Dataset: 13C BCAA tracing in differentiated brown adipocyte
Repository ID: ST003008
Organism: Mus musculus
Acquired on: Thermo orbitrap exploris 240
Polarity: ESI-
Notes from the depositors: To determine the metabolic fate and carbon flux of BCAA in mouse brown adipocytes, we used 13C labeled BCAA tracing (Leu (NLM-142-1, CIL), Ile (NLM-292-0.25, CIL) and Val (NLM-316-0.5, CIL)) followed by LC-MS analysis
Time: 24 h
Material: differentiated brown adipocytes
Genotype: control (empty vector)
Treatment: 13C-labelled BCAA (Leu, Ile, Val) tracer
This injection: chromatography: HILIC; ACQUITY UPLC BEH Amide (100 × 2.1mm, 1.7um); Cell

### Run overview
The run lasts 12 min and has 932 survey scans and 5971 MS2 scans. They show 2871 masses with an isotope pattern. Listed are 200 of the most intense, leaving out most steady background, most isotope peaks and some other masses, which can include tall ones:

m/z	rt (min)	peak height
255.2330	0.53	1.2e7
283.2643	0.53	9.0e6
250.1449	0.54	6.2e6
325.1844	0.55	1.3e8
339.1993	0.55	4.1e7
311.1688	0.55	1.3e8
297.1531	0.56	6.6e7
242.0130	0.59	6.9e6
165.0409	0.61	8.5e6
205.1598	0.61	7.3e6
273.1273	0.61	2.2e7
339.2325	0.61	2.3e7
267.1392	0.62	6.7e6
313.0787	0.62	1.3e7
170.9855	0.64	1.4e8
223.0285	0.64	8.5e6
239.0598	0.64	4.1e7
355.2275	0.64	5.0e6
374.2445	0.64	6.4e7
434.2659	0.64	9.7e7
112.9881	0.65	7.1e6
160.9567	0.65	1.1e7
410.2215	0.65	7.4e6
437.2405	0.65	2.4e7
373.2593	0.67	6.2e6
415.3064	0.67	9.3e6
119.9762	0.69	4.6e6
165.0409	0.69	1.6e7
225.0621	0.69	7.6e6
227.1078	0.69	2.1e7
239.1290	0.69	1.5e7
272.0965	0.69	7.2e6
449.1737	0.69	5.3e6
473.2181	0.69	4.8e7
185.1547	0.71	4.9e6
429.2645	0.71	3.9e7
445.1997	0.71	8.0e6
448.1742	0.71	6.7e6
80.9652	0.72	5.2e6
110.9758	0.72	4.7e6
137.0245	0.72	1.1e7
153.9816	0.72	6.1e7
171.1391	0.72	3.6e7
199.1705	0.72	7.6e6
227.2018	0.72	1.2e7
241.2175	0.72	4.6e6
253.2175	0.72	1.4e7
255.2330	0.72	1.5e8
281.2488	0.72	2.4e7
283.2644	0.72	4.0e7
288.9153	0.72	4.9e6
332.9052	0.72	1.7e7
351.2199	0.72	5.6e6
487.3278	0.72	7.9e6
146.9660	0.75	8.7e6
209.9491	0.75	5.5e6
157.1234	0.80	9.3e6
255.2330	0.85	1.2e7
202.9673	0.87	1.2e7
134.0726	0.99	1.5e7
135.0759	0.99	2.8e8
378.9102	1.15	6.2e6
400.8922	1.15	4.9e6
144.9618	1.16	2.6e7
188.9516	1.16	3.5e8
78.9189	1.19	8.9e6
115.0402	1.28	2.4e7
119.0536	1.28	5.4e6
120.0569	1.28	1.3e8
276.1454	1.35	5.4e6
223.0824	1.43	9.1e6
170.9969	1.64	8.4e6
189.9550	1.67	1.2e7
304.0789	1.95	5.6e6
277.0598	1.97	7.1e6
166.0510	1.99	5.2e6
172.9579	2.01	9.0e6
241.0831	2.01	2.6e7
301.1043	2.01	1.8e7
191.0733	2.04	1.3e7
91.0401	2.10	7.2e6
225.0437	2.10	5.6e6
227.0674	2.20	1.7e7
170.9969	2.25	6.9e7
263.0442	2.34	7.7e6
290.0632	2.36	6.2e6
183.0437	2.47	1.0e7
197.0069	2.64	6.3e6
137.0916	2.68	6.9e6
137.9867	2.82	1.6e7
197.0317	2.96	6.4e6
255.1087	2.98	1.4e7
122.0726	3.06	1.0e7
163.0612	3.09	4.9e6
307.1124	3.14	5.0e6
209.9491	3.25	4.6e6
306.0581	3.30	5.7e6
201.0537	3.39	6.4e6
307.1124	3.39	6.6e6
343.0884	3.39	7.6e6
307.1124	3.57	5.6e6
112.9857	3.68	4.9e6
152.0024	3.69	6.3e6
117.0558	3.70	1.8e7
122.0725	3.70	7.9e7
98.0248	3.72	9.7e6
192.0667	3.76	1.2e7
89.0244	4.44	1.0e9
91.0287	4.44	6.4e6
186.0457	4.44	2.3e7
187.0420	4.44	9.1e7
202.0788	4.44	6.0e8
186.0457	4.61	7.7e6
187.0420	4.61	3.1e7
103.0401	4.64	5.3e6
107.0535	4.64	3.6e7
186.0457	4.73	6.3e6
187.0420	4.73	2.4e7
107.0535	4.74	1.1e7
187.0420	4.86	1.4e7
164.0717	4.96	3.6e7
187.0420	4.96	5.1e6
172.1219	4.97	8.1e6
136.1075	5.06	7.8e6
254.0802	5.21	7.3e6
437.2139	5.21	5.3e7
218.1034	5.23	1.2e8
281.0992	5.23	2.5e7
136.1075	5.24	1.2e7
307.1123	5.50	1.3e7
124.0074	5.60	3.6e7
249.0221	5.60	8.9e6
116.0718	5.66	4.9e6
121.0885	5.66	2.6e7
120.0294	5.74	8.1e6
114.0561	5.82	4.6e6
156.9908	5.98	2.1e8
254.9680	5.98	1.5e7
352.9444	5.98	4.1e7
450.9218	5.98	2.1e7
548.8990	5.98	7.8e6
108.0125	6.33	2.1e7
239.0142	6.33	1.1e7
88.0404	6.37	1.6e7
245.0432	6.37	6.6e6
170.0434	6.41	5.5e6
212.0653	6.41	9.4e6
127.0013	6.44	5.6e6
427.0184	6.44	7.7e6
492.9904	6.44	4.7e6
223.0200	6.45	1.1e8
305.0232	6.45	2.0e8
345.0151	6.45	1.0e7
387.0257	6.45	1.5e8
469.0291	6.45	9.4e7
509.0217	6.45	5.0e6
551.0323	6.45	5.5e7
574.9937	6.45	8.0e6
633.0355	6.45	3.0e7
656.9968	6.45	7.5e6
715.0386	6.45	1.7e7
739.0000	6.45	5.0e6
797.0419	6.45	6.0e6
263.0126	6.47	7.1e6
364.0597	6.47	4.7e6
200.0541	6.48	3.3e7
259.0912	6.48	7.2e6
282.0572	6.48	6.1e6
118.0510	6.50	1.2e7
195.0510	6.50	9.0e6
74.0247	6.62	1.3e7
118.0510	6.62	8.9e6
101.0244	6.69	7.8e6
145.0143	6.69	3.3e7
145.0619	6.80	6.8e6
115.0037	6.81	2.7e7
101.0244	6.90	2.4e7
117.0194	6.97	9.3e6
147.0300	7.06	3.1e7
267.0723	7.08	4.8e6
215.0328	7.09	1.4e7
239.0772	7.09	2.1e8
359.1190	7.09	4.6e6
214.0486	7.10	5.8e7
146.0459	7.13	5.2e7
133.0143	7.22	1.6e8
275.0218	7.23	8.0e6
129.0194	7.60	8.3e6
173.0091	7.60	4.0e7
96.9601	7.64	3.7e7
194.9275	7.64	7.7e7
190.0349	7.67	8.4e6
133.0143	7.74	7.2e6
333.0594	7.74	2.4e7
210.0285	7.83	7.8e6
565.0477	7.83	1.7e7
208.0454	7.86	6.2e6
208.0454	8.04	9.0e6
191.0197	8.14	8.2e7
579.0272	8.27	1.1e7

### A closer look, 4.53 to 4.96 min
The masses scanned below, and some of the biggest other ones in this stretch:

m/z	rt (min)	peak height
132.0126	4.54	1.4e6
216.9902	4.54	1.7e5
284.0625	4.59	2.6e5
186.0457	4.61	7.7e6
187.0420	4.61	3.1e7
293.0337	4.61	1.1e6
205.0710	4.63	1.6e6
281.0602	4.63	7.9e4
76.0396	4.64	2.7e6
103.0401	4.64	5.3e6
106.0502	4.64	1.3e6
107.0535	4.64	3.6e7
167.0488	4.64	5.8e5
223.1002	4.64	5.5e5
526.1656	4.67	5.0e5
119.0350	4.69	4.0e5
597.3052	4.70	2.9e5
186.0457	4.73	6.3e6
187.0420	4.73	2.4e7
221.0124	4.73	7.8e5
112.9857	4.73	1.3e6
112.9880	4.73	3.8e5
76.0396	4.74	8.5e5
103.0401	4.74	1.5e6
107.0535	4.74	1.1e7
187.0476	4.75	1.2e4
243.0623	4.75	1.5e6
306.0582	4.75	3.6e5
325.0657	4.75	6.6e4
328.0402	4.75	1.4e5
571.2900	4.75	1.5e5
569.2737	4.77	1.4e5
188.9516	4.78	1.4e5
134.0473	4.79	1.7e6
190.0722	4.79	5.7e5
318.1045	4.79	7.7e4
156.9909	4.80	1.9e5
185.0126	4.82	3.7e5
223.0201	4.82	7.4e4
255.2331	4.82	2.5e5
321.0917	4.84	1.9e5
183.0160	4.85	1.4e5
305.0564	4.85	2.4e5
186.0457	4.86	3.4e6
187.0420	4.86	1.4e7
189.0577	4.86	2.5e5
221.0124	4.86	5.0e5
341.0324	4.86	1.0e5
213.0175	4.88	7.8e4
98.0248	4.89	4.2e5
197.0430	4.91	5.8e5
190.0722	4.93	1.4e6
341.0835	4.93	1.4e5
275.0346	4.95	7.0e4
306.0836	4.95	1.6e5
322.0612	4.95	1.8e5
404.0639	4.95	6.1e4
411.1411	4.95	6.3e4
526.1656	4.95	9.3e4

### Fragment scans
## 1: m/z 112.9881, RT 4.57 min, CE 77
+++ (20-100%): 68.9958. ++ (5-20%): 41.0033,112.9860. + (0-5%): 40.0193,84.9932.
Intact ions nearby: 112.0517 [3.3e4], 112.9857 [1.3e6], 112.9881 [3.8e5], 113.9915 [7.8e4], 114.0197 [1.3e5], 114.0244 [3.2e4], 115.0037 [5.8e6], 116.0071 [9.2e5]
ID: C4HO4-; most likely C4H2O4 as [M-H]-. No structure assigned.

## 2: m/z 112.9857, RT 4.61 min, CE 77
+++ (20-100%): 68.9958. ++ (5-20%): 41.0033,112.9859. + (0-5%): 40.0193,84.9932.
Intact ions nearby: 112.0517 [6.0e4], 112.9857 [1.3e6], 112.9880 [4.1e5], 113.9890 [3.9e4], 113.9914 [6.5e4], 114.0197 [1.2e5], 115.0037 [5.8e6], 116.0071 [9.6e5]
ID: Likely Trifluoroacetic acid, O=C(O)C(F)(F)F (C2HF3O2, [M-H]-). (p = 0.81). Class: Carboxylic acids and derivatives.
Chance of each structure for C2HF3O2 [M-H]-:
  Trifluoroacetic acid, O=C(O)C(F)(F)F: 0.81
  not listed: 0.19
Fragment ions:
  m/z 112.9859 C2F3O2- (precursor)
  m/z 68.9958 CF3-

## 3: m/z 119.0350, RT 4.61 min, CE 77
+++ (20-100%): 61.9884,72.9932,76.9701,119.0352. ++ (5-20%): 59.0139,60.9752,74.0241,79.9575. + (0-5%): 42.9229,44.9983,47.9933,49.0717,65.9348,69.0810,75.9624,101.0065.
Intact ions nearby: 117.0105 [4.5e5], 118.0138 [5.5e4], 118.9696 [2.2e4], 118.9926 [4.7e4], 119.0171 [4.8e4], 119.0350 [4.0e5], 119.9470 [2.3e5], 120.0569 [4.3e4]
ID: Ion formula C4H7O4-; adduct and structure open.

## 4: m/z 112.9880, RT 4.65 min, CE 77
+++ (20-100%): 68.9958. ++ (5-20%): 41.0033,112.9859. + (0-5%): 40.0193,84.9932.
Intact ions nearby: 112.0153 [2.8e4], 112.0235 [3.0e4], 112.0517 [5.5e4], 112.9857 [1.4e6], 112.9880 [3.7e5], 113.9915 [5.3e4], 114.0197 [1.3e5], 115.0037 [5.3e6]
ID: C4HO4-; most likely C4H2O4 as [M-H]-. No structure assigned.

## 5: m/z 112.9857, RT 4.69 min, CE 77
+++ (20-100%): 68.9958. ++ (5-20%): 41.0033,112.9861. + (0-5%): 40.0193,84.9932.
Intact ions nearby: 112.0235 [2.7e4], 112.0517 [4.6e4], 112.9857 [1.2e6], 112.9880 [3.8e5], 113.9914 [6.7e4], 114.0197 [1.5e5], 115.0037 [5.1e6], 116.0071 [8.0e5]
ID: Likely Trifluoroacetic acid, O=C(O)C(F)(F)F (C2HF3O2, [M-H]-). (p = 0.82). Class: Carboxylic acids and derivatives.
Chance of each structure for C2HF3O2 [M-H]-:
  Trifluoroacetic acid, O=C(O)C(F)(F)F: 0.82
  not listed: 0.18
Fragment ions:
  m/z 112.9861 C2F3O2- (precursor)
  m/z 68.9958 CF3-

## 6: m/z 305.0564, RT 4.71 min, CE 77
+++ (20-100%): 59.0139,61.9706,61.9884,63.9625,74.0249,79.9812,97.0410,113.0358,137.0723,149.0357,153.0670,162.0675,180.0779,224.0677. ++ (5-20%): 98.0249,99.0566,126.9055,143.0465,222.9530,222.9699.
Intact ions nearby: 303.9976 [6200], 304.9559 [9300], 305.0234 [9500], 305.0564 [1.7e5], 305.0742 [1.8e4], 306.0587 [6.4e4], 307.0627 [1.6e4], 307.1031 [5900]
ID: Fragments with one fitting formula: 153.0670 C7H9N2O2-, 143.0465 C5H7N2O3-, 137.0723 C7H9N2O-, 113.0358 C4H5N2O2-, 99.0566 C4H7N2O-, 98.0249 C4H4NO2-, 97.0410 C4H5N2O-, 74.0249 C2H4NO2-, 59.0139 C2H3O2-. Possible markers: 74.0249 (glycinate). No confident formula. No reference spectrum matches.

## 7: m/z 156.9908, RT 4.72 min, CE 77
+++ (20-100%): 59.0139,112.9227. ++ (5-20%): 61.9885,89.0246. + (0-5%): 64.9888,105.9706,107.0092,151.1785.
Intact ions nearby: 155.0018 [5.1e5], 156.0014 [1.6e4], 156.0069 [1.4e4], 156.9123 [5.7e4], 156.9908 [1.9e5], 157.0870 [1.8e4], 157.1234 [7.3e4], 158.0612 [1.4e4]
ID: Precursor loses H3PO4 to 59.0139. Fragments with one fitting formula: 89.0246 C3H5O3-, 59.0139 C2H3O2-. No confident formula. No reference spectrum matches.

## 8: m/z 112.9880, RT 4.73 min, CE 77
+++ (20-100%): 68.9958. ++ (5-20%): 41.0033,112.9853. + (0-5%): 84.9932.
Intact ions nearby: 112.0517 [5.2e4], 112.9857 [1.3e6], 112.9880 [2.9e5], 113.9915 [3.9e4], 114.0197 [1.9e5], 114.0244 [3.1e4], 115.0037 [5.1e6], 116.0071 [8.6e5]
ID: C4HO4-; most likely C4H2O4 as [M-H]-. No structure assigned.

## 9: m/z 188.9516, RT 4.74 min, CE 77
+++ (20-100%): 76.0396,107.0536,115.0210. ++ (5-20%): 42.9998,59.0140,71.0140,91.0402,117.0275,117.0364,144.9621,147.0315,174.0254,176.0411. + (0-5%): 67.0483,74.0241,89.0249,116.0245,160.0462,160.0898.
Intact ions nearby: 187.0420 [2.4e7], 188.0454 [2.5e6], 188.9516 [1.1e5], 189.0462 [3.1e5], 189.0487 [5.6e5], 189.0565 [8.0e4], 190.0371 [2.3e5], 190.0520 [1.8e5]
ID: C7H3Cl2O2-; most likely C7H4Cl2O2 as [M-H]-. No structure assigned. Much of the strong signal is not assigned to this ion. The spectrum may be mixed.

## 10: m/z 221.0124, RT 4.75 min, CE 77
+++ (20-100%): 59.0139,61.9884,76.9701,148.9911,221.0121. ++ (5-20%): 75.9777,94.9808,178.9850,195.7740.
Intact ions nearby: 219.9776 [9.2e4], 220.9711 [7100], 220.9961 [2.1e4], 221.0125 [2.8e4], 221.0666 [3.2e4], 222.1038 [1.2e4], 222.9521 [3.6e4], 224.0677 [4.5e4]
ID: Tentative formulas, best first: C7H9O6S-, score 0.75. Assuming C7H9O6S-: peaks explained: 148.9911 C4H5O4S-, 94.9808 CH3O3S-, 76.9701 CHO2S-, 59.0139 C2H3O2-. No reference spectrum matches. The spectrum may be mixed.

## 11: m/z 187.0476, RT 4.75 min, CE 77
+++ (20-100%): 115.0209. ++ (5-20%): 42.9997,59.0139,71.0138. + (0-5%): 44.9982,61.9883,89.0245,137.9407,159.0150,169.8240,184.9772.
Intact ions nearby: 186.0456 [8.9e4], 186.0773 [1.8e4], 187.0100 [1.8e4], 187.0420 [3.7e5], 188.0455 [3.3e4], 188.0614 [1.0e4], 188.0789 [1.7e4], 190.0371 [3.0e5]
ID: Fragments with one fitting formula: 71.0138 C3H3O2-, 59.0139 C2H3O2-. No confident formula. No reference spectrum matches. The spectrum may be mixed.

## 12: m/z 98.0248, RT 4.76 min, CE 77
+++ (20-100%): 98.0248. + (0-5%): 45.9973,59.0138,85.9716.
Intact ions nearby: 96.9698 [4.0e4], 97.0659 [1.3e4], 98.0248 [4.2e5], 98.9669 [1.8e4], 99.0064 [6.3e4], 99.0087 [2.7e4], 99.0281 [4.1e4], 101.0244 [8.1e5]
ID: C4H4NO2-; most likely C4H5NO2 as [M-H]-. No structure assigned.

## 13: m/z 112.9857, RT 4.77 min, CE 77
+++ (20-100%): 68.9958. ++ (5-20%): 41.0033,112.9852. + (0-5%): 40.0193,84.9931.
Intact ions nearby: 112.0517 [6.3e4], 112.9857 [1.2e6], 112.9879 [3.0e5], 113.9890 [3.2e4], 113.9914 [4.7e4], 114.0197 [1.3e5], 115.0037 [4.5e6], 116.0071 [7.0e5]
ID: Likely Trifluoroacetic acid, O=C(O)C(F)(F)F (C2HF3O2, [M-H]-). (p = 0.78). Class: Carboxylic acids and derivatives. This scan alone may not settle the call.
Chance of each structure for C2HF3O2 [M-H]-:
  Trifluoroacetic acid, O=C(O)C(F)(F)F: 0.78
  not listed: 0.22
Fragment ions:
  m/z 112.9852 C2F3O2- (precursor)
  m/z 68.9958 CF3-

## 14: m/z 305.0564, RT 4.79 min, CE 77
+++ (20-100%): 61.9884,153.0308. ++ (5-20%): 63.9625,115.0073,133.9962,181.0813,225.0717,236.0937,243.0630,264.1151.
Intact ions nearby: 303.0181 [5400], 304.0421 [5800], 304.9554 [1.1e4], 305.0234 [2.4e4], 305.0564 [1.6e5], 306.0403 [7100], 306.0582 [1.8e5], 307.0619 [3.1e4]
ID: Fragments with one fitting formula: 153.0308 C6H5N2O3-. No confident formula. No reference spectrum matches.

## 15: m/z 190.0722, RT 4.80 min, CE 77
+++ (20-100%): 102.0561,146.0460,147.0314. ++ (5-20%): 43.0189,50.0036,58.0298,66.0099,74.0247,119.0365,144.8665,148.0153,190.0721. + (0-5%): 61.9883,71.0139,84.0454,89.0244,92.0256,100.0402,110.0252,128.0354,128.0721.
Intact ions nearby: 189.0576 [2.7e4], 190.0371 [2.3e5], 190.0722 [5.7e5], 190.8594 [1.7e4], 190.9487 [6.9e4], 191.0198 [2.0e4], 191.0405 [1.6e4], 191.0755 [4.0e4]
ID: [M-H]- of C7H13NO5; best candidate, uncertain: N-lactoylthreonine, CC(O)C(=O)NC(C(=O)O)C(C)O. (p = 0.53). Class: Carboxylic acids and derivatives.
Chance of each structure for C7H13NO5 [M-H]-:
  N-lactoylthreonine, CC(O)C(=O)NC(C(=O)O)C(C)O: 0.53
  CC(NC(C(=O)O)C(C)O)C(=O)O: 0.10
  not listed: 0.37
Fragment ions:
  m/z 190.0721 C7H12NO5- (precursor)
  m/z 146.0460 C5H8NO4-
  m/z 128.0354 C5H6NO3-
  m/z 102.0561 C4H8NO2-
  m/z 89.0244 C3H5O3-
  m/z 84.0454 C4H6NO-
  m/z 74.0247 C2H4NO2-
  m/z 58.0298 C2H4NO-
  m/z 50.0036 C3N-
  m/z 43.0189 C2H3O-

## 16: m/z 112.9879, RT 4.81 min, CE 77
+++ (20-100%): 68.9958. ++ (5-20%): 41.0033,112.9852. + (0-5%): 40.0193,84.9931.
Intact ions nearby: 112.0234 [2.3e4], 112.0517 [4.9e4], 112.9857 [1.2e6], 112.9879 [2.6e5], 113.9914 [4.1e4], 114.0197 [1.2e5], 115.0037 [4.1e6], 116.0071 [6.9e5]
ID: C4HO4-; most likely C4H2O4 as [M-H]-. No structure assigned.

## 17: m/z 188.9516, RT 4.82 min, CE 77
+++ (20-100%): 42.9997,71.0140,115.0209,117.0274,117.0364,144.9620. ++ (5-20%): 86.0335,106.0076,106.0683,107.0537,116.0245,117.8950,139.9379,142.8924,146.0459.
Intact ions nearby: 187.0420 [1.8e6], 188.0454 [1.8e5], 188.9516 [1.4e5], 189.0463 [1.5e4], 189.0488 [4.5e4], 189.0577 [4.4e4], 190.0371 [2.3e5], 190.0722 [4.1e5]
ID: C7H3Cl2O2-; most likely C7H4Cl2O2 as [M-H]-. No structure assigned.

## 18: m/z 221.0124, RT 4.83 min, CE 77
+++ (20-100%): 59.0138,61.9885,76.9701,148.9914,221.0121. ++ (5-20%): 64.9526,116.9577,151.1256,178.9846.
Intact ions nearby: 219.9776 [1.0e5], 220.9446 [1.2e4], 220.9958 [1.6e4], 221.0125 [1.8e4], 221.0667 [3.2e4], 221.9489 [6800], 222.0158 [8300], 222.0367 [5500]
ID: Fragments with one fitting formula: 59.0138 C2H3O2-. No confident formula. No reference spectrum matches. The spectrum may be mixed.

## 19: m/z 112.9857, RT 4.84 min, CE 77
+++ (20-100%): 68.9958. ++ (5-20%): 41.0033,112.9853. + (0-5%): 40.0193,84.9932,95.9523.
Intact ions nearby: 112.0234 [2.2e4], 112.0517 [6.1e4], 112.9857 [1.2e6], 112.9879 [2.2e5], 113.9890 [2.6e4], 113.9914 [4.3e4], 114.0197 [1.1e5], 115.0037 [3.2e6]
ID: Likely Trifluoroacetic acid, O=C(O)C(F)(F)F (C2HF3O2, [M-H]-). (p = 0.82). Class: Carboxylic acids and derivatives.
Chance of each structure for C2HF3O2 [M-H]-:
  Trifluoroacetic acid, O=C(O)C(F)(F)F: 0.82
  not listed: 0.18
Fragment ions:
  m/z 112.9853 C2F3O2- (precursor)
  m/z 68.9958 CF3-

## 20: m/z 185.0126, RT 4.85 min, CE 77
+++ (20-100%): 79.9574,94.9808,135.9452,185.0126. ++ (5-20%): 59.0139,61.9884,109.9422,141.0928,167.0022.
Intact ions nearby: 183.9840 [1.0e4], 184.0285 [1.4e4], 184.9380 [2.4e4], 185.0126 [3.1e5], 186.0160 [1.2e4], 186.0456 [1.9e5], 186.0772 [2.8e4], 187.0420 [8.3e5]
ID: Ion formula C4H9O6S-; adduct and structure open. (p = 1.00).
Fragment ions:
  m/z 185.0126 C4H9O6S- (precursor)
  m/z 167.0022 C4H7O5S-
  m/z 94.9808 CH3O3S-
  m/z 59.0139 C2H3O2-

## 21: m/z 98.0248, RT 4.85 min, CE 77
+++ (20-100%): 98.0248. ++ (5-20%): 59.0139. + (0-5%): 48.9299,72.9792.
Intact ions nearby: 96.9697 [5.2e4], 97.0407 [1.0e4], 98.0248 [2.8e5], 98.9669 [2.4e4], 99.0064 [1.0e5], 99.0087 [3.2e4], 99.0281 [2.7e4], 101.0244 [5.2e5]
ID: C4H4NO2-; most likely C4H5NO2 as [M-H]-. No structure assigned. (p = 0.89).
Chance of each structure for C4H5NO2 [M-H]-:
  Succinimide, O=C1CCC(=O)N1: 0.28
  not listed: 0.72
Fragment ions:
  m/z 98.0248 C4H4NO2- (precursor)
  m/z 59.0139 C2H3O2-

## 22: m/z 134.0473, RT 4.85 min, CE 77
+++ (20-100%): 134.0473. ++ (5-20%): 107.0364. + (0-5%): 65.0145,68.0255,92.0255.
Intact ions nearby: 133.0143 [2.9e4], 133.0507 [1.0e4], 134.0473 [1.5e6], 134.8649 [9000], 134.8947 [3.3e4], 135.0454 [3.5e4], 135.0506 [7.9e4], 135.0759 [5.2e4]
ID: Likely Adenine, Nc1nc[nH]c2ncnc1-2 or a close isomer (C5H5N5, [M-H]-). (p = 0.75).
Chance of each structure for C5H5N5 [M-H]-:
  Adenine, Nc1nc[nH]c2ncnc1-2: 0.47
  not listed: 0.53
Fragment ions:
  m/z 134.0473 C5H4N5- (precursor)
  m/z 107.0364 C4H3N4-
  m/z 92.0255 C4H2N3-
  m/z 65.0145 C3HN2-

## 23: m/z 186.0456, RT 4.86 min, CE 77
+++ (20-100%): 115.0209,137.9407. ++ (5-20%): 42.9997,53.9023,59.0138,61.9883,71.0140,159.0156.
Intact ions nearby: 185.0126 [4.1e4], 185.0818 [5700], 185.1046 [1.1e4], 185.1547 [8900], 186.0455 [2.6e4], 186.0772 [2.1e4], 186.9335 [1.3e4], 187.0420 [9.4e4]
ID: No confident formula. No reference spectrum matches.

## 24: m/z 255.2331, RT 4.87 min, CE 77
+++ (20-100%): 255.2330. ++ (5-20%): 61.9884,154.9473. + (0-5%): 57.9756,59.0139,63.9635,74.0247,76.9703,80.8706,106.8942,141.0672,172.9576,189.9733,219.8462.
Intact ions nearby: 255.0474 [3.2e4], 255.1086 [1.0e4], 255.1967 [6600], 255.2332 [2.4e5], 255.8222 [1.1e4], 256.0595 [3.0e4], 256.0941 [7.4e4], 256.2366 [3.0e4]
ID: Ion formula C16H31O2-; adduct and structure open.

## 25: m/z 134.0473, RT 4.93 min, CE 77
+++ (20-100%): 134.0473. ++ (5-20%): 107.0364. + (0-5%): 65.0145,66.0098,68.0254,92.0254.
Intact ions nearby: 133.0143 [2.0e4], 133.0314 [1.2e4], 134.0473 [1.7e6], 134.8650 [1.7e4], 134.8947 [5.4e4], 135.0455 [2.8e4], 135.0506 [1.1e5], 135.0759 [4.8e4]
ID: Ion formula C5H4N5-; adduct and structure open. (p = 1.00).
Fragment ions:
  m/z 134.0473 C5H4N5- (precursor)
  m/z 107.0364 C4H3N4-
  m/z 92.0254 C4H2N3-
  m/z 65.0145 C3HN2-

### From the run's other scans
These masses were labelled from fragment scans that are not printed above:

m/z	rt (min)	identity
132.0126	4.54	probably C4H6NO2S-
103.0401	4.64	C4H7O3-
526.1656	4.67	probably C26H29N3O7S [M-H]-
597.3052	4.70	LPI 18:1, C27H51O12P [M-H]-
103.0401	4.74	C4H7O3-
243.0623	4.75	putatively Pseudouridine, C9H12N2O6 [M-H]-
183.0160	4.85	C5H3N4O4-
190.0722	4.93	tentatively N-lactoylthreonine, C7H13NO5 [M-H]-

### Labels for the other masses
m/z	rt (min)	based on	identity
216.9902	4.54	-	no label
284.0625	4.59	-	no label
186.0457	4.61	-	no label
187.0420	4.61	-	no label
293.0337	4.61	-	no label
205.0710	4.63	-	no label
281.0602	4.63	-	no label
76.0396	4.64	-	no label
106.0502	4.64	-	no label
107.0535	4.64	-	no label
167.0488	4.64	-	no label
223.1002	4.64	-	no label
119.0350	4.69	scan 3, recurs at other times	probably C4H7O4- (perhaps background, or a peak's tail)
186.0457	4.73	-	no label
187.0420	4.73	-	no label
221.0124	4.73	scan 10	no label
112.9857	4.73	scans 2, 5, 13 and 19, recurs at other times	likely Trifluoroacetic acid, C2HF3O2 [M-H]-, usually a lab contaminant (perhaps background, or a peak's tail)
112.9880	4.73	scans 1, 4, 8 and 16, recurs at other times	probably C4H2O4 [M-H]- (perhaps background, or a peak's tail)
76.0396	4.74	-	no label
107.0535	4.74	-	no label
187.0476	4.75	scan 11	no label
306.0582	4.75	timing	probably [M+NO3]- of the molecule that gives 243.0623 (putatively Pseudouridine)
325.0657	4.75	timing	probably [M-H+CH3COONa]- of the molecule that gives 243.0623 (putatively Pseudouridine)
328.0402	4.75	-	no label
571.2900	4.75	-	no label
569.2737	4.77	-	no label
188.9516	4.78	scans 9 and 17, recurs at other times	probably C7H4Cl2O2 [M-H]- (the spectrum may be mixed) (perhaps background, or a peak's tail)
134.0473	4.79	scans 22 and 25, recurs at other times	likely Adenine or an isomer, C5H5N5 [M-H]- (perhaps background, or a peak's tail)
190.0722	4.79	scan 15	tentatively N-lactoylthreonine, C7H13NO5 [M-H]-
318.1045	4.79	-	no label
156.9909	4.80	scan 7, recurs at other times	no label (perhaps background, or a peak's tail)
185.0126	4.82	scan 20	C4H9O6S-
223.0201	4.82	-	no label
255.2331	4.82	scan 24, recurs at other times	probably C16H31O2- (perhaps background, or a peak's tail)
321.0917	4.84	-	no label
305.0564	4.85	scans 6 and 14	no label
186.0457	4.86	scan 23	no label
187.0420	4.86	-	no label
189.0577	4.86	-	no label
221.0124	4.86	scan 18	no label
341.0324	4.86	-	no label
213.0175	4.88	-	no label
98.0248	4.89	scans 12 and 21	probably C4H5NO2 [M-H]-
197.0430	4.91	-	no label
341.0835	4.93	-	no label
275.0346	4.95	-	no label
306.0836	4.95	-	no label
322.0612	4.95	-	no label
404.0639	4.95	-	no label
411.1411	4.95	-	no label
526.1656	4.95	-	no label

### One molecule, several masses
- At 4.75 min, 3 masses probably come from one molecule, putatively Pseudouridine (C9H12N2O6): 243.0623 [M-H]-, 306.0582 [M+NO3]- and 325.0657 [M-H+CH3COONa]-.